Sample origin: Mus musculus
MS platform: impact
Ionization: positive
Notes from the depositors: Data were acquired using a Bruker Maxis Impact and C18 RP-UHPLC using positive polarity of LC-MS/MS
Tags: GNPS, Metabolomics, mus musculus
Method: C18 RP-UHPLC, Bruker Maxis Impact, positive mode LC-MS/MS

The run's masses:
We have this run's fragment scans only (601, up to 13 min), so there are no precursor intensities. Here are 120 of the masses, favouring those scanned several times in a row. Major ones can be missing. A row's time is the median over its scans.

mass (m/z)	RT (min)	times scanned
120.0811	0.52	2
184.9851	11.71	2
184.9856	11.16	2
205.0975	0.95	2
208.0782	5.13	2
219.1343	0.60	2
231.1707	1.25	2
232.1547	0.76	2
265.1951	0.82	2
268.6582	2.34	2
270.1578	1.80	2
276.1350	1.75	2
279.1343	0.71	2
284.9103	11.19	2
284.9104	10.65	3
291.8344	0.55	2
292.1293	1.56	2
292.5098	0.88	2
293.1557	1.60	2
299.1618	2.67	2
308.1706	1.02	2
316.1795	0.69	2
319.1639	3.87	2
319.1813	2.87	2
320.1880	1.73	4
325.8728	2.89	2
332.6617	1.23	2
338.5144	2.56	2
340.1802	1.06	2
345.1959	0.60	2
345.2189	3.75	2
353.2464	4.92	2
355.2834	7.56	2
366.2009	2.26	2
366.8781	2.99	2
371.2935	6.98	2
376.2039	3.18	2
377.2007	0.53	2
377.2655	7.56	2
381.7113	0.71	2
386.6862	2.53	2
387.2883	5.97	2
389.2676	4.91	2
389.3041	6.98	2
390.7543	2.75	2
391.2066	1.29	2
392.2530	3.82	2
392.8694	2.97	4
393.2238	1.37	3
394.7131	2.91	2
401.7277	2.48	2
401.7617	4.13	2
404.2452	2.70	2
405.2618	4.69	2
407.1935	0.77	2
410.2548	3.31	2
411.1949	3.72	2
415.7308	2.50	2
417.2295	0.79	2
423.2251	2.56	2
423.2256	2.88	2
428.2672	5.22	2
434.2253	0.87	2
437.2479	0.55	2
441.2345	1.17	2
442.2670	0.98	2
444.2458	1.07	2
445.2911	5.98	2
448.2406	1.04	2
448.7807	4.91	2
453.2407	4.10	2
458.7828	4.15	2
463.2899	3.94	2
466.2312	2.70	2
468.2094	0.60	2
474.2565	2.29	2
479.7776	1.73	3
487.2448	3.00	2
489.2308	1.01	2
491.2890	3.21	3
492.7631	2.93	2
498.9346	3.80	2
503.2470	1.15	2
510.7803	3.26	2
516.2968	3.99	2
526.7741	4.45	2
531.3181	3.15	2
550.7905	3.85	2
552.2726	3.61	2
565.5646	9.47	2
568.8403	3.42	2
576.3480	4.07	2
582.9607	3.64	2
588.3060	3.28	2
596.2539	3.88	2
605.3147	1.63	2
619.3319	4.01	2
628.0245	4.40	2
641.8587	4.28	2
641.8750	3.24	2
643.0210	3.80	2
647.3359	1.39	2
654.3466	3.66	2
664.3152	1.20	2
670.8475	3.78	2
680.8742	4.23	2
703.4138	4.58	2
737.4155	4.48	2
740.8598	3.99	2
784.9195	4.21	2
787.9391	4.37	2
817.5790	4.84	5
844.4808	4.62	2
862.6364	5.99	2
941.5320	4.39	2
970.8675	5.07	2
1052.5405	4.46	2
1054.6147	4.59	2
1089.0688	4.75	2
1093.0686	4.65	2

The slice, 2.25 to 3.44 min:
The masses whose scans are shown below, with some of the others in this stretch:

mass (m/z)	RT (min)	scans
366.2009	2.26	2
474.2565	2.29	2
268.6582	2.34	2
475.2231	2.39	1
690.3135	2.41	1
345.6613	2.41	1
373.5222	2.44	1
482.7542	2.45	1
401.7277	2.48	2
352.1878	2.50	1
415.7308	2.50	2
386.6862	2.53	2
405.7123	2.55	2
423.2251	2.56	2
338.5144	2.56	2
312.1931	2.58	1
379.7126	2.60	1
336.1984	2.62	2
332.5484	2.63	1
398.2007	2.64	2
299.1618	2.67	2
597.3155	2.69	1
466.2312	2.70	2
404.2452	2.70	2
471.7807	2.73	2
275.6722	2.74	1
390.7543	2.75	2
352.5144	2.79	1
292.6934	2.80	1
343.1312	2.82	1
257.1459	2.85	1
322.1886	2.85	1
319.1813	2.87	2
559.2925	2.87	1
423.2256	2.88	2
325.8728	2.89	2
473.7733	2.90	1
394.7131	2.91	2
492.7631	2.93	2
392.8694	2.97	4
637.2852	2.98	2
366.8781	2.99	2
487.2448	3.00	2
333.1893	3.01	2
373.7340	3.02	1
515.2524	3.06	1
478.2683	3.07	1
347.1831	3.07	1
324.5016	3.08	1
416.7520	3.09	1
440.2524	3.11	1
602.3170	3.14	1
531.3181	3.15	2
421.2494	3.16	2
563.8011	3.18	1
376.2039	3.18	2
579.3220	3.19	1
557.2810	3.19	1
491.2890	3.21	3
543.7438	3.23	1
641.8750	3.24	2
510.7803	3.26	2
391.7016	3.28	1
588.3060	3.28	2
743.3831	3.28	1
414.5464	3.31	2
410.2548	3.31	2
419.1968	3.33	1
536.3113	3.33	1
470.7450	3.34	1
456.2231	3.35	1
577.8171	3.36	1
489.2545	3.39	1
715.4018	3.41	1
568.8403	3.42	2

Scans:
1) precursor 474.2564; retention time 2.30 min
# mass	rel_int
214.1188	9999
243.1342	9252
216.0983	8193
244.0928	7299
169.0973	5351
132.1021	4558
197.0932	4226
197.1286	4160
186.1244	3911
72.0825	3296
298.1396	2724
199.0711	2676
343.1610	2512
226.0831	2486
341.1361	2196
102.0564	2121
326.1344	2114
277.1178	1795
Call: Fragments: 243.1342 C11H19N2O4+, 214.1188 C9H16N3O3+. Likely formula C20H35N5O8 ([M+H]+, ion C20H36N5O8+). Confidence 0.98.
Ranked candidates for C20H35N5O8 [M+H]+:
  0.11 CC(C)CC(NC(=O)C(CCC(=O)O)NC(=O)C(CC(N)=O)NC(=O)C(N)C(C)C)C(=O)O (in silico)
  0.04 CCC(C)C(NC(=O)C(CCC(=O)O)NC(=O)C(CC(N)=O)NC(=O)C(N)C(C)C)C(=O)O (in silico)
  0.85 other

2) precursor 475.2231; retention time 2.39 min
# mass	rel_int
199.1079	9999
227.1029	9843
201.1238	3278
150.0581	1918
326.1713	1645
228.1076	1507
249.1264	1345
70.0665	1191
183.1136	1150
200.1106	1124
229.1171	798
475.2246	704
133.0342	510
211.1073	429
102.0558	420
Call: Assigned product ions: 326.1713 C15H24N3O5+, 229.1171 C10H17N2O4+, 227.1029 C10H15N2O4+, 201.1238 C9H17N2O3+, 199.1079 C9H15N2O3+, 150.0581 C5H12NO2S+. Likely formula C20H34N4O7S ([M+H]+, ion C20H35N4O7S+). Confidence 1.00. Class: Polypeptides.
Ranked candidates for C20H34N4O7S [M+H]+:
  0.23 CSCCC(NC(=O)C(NC(=O)C(CCC(=O)O)NC(=O)C1CCCN1)C(C)C)C(=O)O (in silico)
  0.77 other

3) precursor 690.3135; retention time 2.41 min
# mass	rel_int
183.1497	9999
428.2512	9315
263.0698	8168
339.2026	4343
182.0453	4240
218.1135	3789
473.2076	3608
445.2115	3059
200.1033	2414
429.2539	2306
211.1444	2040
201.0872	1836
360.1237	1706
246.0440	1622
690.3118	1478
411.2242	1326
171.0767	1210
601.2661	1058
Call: Likely formula C28H47N7O11S ([M+H]+, ion C28H48N7O11S+). Confidence 0.94. Class: Polypeptides.

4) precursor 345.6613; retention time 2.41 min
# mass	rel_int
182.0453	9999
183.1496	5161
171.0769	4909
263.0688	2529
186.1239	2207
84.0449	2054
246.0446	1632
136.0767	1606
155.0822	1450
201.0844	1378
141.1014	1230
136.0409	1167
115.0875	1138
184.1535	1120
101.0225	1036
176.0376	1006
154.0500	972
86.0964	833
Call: Fragments with one fitting formula: 101.0225 C4H5O3+, 86.0964 C5H12N+, 84.0449 C4H6NO+. Possible markers: 84.0449 (glutamate or glutamine fragment).

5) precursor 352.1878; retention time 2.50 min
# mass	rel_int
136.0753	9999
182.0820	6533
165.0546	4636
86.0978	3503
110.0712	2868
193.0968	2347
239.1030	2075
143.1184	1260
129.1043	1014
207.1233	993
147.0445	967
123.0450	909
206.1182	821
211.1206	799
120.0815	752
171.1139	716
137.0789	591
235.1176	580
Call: Fragments: 165.0546 C9H9O3+, 136.0753 C8H10NO+. Likely formula C17H25N3O5 ([M+H]+, ion C17H26N3O5+). Confidence 0.97. Class: Polypeptides.
Ranked candidates for C17H25N3O5 [M+H]+:
  0.51 Leu-Gly-Tyr, CC(C)CC(N)C(=O)NCC(=O)NC(Cc1ccc(O)cc1)C(=O)O
  0.07 Ile-Gly-Tyr, CCC(C)C(N)C(=O)NCC(=O)NC(Cc1ccc(O)cc1)C(=O)O
  0.04 Gly-Leu-Tyr, CC(C)CC(NC(=O)CN)C(=O)NC(Cc1ccc(O)cc1)C(=O)O
  0.38 other

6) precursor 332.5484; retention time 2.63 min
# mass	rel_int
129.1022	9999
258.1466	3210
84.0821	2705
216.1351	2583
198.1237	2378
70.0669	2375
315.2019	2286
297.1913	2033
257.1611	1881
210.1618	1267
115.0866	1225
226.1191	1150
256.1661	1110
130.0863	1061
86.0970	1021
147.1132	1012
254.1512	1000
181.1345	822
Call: Fragments with one fitting formula: 130.0863 C6H12NO2+, 129.1022 C6H13N2O+, 115.0866 C5H11N2O+.

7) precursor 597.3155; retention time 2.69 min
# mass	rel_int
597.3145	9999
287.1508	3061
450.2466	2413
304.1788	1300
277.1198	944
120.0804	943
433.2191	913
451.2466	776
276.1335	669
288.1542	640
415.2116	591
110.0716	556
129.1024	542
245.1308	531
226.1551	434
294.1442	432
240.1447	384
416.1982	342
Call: Likely formula C29H40N8O6 ([M+H]+, ion C29H41N8O6+). Confidence 0.93. Class: Polypeptides.
Ranked candidates for C29H40N8O6 [M+H]+:
  0.23 N=C(N)NCCCC(NC(=O)C(N)Cc1ccccc1)C(=O)NC(CCC(N)=O)C(=O)NC(Cc1ccccc1)C(=O)O (in silico)
  0.77 other

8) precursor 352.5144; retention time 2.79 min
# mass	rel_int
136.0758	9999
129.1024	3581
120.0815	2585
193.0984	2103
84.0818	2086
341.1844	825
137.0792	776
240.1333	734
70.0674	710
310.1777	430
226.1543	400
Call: Fragments with one fitting formula: 136.0758 C8H10NO+, 129.1024 C6H13N2O+. Possible markers: 136.0758 (tyrosine immonium).

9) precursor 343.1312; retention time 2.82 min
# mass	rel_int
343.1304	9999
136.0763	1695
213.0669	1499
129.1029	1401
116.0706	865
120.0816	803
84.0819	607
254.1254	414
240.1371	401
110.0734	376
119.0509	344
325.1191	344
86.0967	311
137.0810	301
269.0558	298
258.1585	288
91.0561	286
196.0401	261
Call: Fragments with one fitting formula: 116.0706 C5H10NO2+, 86.0967 C5H12N+. Possible markers: 86.0967 (leucine or isoleucine immonium).

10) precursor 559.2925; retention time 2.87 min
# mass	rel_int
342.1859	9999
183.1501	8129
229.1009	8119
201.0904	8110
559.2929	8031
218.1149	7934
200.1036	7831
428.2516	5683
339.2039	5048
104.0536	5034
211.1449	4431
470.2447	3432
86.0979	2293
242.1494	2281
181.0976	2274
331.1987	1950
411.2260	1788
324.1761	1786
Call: Likely formula C24H42N6O7S ([M+H]+, ion C24H43N6O7S+). Confidence 0.97.
Ranked candidates for C24H42N6O7S [M+H]+:
  0.29 CCC(C)C(NC(=O)C1CCCN1C(=O)C(N)CCSC)C(=O)NC(CCC(N)=O)C(=O)NC(C)C(=O)O
  0.05 CSCCC(N)C(=O)N1CCCC1C(=O)NC(CC(C)C)C(=O)NC(CCC(N)=O)C(=O)NC(C)C(=O)O (in silico)
  0.66 other

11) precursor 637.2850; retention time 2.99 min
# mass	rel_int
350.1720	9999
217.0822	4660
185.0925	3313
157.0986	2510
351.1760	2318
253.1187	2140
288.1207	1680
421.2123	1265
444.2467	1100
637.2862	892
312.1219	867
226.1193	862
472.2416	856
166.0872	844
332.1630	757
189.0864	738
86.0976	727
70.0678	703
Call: Likely formula C28H40N6O11 ([M+H]+, ion C28H41N6O11+). Confidence 0.94. Class: Polypeptides.
Ranked candidates for C28H40N6O11 [M+H]+:
  0.10 CC(NC(=O)C(CC(=O)O)NC(=O)C(N)C(C)O)C(=O)N1CCCC1C(=O)NC(CO)C(=O)NC(Cc1ccccc1)C(=O)O (in silico)
  0.90 other

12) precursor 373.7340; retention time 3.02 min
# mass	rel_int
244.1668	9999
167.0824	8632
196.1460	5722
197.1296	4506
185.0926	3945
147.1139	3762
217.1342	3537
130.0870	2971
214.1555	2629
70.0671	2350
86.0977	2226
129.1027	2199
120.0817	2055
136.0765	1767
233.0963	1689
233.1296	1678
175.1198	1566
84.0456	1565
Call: Fragments with one fitting formula: 129.1027 C6H13N2O+.

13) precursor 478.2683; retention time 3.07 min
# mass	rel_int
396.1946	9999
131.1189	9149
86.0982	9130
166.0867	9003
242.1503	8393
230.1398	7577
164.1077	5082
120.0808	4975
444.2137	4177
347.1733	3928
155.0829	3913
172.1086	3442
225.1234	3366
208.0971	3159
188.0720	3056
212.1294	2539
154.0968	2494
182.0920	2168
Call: Fragments with one fitting formula: 154.0968 C7H12N3O+, 120.0808 C8H10N+. Possible markers: 120.0808 (phenylalanine immonium).

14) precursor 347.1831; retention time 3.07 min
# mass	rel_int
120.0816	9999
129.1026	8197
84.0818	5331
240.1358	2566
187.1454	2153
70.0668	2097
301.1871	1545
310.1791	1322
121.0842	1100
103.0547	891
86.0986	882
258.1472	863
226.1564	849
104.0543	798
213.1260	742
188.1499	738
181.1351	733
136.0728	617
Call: Fragments with one fitting formula: 129.1026 C6H13N2O+, 103.0547 C8H7+.

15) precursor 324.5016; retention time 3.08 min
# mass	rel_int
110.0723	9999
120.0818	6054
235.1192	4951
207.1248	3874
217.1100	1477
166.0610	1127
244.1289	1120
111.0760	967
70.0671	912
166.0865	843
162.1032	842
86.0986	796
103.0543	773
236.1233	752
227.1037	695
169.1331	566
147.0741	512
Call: Fragments with one fitting formula: 103.0543 C8H7+.

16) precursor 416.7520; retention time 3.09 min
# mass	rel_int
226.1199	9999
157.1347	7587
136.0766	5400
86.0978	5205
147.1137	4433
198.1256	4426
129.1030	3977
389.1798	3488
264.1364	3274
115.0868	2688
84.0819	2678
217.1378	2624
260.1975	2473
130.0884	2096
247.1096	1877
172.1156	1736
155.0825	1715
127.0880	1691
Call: Fragments with one fitting formula: 115.0868 C5H11N2O+.

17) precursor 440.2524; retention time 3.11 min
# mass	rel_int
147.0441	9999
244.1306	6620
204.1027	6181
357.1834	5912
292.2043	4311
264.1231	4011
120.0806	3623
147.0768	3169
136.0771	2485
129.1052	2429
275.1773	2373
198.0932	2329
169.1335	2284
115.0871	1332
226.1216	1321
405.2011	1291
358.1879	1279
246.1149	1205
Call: Likely formula C25H33N3O4 ([M+H]+, ion C25H34N3O4+). A better scan would help confirm this. Confidence 0.88.

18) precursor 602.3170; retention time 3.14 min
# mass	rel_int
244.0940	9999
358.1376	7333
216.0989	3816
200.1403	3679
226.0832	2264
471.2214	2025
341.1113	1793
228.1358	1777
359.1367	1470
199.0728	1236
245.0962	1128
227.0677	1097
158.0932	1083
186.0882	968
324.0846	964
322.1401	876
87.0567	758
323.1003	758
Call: No confident match or formula.

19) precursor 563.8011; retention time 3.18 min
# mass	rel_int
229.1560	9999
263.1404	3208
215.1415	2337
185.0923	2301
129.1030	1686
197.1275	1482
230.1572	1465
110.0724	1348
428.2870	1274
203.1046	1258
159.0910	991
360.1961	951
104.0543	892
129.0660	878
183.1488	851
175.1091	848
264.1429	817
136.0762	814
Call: Fragments with one fitting formula: 159.0910 C10H11N2+, 129.0660 C5H9N2O2+.

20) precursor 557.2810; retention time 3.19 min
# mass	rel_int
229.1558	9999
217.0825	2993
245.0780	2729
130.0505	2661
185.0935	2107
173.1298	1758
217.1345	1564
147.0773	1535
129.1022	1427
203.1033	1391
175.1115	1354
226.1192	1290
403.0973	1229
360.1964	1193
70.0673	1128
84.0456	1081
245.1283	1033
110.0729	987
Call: Fragments with one fitting formula: 129.1022 C6H13N2O+. Ranked ion formulas (unconfirmed): C28H42N2NaO8+, score 0.11.

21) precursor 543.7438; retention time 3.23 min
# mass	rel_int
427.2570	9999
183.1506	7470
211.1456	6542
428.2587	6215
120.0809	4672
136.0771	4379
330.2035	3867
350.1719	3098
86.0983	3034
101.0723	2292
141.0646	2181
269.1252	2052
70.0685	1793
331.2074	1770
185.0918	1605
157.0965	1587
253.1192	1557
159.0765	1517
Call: Fragments with one fitting formula: 159.0765 C6H11N2O3+, 120.0809 C8H10N+. Possible markers: 120.0809 (phenylalanine immonium).

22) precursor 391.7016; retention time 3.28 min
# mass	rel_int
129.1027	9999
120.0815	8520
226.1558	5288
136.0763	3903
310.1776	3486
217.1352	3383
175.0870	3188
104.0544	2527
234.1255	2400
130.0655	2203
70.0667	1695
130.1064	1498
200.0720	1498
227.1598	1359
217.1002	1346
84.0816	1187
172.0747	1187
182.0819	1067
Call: Fragments with one fitting formula: 130.0655 C9H8N+. Possible markers: 130.0655 (indole methylene).

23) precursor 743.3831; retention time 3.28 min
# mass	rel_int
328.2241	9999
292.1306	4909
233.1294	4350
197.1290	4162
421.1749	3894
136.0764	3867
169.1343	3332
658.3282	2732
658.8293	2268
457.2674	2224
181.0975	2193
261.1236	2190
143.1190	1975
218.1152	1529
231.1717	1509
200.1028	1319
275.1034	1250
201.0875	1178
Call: Ion C40H49F2N8O4+; neutral C40H48F2N8O4, RDBE 20; structure open.

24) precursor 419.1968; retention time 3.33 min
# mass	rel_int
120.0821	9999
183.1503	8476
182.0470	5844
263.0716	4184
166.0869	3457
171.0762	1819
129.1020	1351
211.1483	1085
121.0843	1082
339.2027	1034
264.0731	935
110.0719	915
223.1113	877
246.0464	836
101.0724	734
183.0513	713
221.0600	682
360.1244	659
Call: Fragments with one fitting formula: 171.0762 C7H11N2O3+, 129.1020 C6H13N2O+.

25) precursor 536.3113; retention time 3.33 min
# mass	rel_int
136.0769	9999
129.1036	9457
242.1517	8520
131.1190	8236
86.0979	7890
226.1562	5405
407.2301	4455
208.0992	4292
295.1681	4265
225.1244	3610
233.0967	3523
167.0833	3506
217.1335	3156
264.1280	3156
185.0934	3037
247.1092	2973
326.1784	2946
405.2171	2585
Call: No annotation.

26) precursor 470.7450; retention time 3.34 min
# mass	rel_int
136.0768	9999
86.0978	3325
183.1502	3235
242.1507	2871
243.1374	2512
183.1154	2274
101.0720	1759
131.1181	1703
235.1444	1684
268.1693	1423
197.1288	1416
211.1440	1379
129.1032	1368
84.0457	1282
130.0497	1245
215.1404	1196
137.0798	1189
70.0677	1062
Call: Fragments with one fitting formula: 131.1181 C6H15N2O+, 130.0497 C5H8NO3+.

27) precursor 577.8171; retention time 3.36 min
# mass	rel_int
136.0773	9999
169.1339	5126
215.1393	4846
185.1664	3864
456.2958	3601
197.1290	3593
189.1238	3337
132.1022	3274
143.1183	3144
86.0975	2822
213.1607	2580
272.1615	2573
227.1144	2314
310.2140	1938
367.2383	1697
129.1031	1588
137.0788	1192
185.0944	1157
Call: Fragments with one fitting formula: 169.1339 C9H17N2O+, 132.1022 C6H14NO2+.

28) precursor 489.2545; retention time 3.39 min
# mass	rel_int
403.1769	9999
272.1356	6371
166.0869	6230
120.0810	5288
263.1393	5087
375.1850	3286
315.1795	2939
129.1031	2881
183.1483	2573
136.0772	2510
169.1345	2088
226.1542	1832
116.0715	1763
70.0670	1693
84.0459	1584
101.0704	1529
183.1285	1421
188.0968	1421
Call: Fragments with one fitting formula: 120.0810 C8H10N+, 101.0704 C4H9N2O+. Possible markers: 120.0810 (phenylalanine immonium).

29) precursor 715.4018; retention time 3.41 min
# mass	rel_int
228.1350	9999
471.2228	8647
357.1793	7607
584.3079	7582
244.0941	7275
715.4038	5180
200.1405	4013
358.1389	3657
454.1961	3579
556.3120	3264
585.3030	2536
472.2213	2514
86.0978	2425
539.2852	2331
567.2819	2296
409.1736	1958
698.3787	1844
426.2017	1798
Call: Ranked ion formulas (unconfirmed): C39H56N4NaO7+, score 0.10.

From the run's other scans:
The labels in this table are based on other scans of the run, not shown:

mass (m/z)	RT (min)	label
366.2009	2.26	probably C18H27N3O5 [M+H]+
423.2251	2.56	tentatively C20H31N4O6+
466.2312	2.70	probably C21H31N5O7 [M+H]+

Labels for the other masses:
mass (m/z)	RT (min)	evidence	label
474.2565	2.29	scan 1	probably C20H35N5O8 [M+H]+
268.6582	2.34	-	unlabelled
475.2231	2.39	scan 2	probably C20H34N4O7S [M+H]+
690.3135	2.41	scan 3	probably C28H47N7O11S [M+H]+
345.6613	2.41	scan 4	unlabelled
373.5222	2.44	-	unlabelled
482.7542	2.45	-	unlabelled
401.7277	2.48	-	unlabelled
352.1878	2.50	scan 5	probably C17H25N3O5 [M+H]+
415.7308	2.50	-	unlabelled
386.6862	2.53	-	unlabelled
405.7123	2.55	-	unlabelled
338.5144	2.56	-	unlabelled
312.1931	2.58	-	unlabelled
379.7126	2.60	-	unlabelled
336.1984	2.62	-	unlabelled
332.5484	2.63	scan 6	unlabelled
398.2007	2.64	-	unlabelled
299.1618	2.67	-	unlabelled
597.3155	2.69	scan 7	probably C29H40N8O6 [M+H]+
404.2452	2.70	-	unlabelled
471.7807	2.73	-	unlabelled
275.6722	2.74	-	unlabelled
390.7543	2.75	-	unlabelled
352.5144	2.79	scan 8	unlabelled
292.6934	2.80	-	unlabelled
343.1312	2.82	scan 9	unlabelled
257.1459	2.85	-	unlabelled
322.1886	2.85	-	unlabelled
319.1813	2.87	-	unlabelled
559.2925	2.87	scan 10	probably C24H42N6O7S [M+H]+
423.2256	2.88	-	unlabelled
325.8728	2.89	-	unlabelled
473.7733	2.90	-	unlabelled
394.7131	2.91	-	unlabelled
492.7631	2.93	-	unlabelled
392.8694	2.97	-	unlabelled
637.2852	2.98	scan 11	probably C28H40N6O11 [M+H]+
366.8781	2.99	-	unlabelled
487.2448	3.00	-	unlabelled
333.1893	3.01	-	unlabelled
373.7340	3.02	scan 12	unlabelled
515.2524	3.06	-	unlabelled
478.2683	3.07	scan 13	unlabelled
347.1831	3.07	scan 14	unlabelled
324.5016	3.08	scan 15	unlabelled
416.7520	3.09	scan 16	unlabelled
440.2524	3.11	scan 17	probably C25H33N3O4 [M+H]+
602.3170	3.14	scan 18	unlabelled
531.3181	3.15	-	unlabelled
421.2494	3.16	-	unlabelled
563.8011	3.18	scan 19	unlabelled
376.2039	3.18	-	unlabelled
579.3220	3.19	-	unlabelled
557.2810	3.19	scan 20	unlabelled
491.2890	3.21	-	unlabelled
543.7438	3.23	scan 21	unlabelled
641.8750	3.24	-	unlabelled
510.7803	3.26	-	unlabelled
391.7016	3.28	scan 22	unlabelled
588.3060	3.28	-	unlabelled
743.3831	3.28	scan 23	C40H49F2N8O4+
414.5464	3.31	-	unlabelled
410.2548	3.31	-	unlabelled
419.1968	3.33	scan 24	unlabelled
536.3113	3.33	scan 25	unlabelled
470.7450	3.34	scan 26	unlabelled
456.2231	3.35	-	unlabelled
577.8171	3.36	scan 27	unlabelled
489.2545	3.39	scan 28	unlabelled
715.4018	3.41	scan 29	unlabelled
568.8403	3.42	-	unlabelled